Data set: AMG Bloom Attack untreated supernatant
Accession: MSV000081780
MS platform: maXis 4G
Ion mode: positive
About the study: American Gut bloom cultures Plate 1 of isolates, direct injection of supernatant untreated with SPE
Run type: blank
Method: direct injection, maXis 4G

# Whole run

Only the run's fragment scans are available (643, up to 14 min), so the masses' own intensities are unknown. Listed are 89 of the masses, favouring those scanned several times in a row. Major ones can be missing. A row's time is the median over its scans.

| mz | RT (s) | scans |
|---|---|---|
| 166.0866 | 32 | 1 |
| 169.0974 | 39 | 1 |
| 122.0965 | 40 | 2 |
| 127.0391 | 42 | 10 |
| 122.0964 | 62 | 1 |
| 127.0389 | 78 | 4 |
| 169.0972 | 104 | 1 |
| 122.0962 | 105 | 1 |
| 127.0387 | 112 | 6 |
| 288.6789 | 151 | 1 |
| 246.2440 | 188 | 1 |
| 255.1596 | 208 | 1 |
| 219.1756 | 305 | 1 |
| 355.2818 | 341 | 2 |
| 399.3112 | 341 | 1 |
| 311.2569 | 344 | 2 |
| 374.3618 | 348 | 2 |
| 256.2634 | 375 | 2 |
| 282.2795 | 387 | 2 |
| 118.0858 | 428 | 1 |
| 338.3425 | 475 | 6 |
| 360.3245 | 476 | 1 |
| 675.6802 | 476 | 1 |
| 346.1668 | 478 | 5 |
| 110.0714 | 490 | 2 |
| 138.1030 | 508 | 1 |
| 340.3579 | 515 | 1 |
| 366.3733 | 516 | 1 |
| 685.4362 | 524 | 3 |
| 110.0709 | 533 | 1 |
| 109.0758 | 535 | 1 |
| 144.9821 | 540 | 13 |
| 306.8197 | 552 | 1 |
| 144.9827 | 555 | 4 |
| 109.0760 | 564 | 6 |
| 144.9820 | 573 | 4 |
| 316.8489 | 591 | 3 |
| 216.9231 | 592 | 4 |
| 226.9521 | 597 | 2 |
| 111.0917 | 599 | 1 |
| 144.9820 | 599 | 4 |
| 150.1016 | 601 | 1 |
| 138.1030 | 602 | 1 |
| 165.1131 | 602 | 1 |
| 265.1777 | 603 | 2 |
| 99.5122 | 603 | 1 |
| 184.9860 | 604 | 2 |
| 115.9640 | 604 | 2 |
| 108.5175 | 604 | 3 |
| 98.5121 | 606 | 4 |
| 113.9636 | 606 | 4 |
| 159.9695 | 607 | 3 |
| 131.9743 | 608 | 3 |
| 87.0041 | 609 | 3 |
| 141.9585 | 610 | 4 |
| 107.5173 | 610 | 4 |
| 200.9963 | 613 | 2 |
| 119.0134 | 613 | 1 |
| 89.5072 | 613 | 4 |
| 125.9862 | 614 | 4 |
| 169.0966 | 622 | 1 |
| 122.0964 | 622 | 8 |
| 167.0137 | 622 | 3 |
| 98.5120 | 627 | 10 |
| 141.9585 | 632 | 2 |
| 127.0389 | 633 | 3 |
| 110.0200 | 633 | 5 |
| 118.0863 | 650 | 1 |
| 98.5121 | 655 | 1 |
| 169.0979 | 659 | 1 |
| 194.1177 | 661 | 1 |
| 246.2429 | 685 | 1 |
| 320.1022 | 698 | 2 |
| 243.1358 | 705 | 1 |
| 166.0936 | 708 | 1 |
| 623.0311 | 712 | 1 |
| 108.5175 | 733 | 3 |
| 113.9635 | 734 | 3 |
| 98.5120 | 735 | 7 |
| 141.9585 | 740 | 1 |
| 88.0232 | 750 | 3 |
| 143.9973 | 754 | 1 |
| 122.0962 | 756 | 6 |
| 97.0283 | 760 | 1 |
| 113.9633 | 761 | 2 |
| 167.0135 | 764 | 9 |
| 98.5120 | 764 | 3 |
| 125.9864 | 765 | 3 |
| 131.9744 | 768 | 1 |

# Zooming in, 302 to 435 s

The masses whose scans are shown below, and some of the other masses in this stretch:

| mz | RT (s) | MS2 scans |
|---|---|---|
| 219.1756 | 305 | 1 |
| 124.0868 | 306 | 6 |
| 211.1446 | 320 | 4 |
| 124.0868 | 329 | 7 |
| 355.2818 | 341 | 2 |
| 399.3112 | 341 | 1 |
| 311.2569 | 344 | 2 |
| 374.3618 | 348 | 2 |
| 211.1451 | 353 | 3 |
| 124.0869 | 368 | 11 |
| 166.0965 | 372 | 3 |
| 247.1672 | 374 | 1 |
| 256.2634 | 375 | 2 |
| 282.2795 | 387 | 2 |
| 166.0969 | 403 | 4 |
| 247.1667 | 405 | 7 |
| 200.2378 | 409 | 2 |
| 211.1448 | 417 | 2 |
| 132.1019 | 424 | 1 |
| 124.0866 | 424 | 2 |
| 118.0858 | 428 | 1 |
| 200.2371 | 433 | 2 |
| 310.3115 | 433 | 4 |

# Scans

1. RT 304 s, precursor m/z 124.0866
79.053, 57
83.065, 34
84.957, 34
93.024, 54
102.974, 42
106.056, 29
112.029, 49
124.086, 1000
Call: The ion is C6H10N3+. This scan alone may not settle the call.

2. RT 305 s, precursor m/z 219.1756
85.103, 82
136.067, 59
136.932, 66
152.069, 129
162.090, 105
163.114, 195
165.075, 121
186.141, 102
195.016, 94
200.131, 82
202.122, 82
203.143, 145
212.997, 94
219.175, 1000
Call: Best ion formula, uncertain: C15H23O+. This scan alone may not settle the call.

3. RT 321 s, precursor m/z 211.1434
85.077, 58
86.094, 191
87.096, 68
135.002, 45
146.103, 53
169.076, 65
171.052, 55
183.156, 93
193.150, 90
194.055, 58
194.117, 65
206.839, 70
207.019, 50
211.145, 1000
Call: The ion is C11H19N2O2+. This scan alone may not settle the call.

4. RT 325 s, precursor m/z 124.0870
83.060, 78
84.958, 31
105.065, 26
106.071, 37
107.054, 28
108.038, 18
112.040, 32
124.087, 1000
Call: Best ion formula, uncertain: C6H10N3+.

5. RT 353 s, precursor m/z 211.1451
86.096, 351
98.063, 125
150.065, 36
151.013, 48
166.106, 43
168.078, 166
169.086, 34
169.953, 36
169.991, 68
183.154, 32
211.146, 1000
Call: The ion is C11H19N2O2+.

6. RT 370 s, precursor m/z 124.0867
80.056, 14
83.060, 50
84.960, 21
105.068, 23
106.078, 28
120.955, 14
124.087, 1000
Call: The ion is C6H10N3+. This scan alone may not settle the call.

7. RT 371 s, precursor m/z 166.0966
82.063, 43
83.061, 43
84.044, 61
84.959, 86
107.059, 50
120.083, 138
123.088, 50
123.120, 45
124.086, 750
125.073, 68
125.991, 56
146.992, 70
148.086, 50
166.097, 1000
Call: Precursor loses C2H2O to 124.086. Low-mass fragments fit 83.061 C4H7N2+. No formula scored well. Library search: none.

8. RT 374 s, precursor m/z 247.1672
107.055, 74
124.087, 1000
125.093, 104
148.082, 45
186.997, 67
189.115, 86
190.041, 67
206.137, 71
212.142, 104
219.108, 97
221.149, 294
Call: Best ion formula, uncertain: C11H23N2O4+. This scan alone may not settle the call.

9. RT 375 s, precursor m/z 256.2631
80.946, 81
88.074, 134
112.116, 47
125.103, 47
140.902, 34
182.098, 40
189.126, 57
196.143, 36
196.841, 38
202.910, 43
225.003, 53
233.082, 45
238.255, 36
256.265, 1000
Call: Best ion formula, uncertain: C16H34NO+. This scan alone may not settle the call.

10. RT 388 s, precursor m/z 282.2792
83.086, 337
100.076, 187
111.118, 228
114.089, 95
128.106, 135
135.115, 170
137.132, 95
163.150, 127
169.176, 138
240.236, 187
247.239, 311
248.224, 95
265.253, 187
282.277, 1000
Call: Ion C18H36NO+, likely [M+H]+ of C18H35NO; structure open.

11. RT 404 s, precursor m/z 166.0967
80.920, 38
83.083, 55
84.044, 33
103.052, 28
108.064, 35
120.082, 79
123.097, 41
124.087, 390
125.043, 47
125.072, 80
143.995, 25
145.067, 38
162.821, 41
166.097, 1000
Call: Ion C8H12N3O+, likely [M+H]+ of C8H11N3O; structure open. This scan alone may not settle the call.
Peak formulas, by exact mass: 166.097: C8H12N3O+ (precursor) | 125.072: C6H9N2O+ (loss of C2H3N) | 124.087: C6H10N3+ (loss of C2H2O) | 84.044: C4H6NO+ (loss of C4H6N2)

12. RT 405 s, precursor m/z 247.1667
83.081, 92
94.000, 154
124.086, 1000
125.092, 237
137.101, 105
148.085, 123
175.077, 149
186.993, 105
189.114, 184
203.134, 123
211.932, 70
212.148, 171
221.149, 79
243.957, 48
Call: The ion is C12H19N6+. This scan alone may not settle the call.

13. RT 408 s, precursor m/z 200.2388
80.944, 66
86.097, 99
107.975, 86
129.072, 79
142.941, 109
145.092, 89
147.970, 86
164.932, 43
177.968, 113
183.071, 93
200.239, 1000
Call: Best ion formula, uncertain: C13H30N+. This scan alone may not settle the call.

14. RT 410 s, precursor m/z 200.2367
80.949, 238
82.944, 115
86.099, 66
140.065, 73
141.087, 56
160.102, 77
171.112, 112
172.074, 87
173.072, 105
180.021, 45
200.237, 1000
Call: Best ion formula, uncertain: C13H30N+. This scan alone may not settle the call.

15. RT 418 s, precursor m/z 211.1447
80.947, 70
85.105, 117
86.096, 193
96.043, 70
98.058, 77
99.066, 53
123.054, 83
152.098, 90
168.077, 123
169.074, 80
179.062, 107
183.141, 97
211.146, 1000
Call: Best ion formula, uncertain: C11H19N2O2+.

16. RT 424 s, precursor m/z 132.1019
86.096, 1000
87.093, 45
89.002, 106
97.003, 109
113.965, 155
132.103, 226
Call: Ion C6H14NO2+, likely [M+H]+ of C6H13NO2; structure open. Class: Carboxylic acids and derivatives.
Candidates for C6H13NO2 [M+H]+, with the chance of each: 0.26 Leucine, CC(C)CC(N)C(=O)O | 0.03 Isoleucine, CCC(C)C(N)C(=O)O | 0.71 something else
Peak formulas, by exact mass: 132.103: C6H14NO2+ (precursor) | 86.096: C5H12N+ (loss of CH2O2)

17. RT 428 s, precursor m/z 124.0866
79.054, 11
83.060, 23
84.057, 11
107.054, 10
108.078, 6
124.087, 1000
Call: The ion is C6H10N3+.

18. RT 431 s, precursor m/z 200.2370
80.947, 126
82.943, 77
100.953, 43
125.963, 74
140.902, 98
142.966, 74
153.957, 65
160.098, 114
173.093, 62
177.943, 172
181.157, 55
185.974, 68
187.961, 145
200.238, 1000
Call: Best ion formula, uncertain: C13H30N+. This scan alone may not settle the call.

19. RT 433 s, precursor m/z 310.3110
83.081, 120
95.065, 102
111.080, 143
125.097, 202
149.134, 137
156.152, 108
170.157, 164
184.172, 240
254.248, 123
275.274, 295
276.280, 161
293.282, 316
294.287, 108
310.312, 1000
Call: Tentatively the lipid FA 20:1 amide (C20H39NO, [M+H]+).

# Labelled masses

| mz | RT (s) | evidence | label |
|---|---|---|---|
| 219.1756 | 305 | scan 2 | tentatively C15H23O+ |
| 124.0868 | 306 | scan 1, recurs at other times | probably C6H10N3+ (perhaps background, or a peak's tail) |
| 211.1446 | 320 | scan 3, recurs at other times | probably C11H19N2O2+ (perhaps background, or a peak's tail) |
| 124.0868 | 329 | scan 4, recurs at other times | tentatively C6H10N3+ (perhaps background, or a peak's tail) |
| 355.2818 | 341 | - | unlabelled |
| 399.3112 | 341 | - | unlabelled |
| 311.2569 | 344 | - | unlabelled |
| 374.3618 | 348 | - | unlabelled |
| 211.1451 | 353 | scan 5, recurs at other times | probably C11H19N2O2+ (perhaps background, or a peak's tail) |
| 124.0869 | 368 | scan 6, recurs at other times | probably C6H10N3+ (perhaps background, or a peak's tail) |
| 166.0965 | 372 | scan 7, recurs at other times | unlabelled (perhaps background, or a peak's tail) |
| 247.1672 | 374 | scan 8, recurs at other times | tentatively C11H23N2O4+ (perhaps background, or a peak's tail) |
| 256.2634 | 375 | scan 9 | tentatively C16H34NO+ |
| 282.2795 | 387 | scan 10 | probably C18H35NO [M+H]+ |
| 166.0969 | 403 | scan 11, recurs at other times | probably C8H11N3O [M+H]+ (perhaps background, or a peak's tail) |
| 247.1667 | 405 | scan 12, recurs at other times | probably C12H19N6+ (perhaps background, or a peak's tail) |
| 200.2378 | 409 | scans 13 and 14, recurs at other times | tentatively C13H30N+ (perhaps background, or a peak's tail) |
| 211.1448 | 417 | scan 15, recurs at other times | tentatively C11H19N2O2+ (perhaps background, or a peak's tail) |
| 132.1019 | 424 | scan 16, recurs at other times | probably C6H13NO2 [M+H]+ (perhaps background, or a peak's tail) |
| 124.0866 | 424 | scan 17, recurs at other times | probably C6H10N3+ (perhaps background, or a peak's tail) |
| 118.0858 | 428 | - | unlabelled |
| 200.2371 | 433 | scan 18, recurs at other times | tentatively C13H30N+ (perhaps background, or a peak's tail) |
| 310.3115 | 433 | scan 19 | tentatively FA 20:1 amide, C20H39NO [M+H]+, usually a lab contaminant |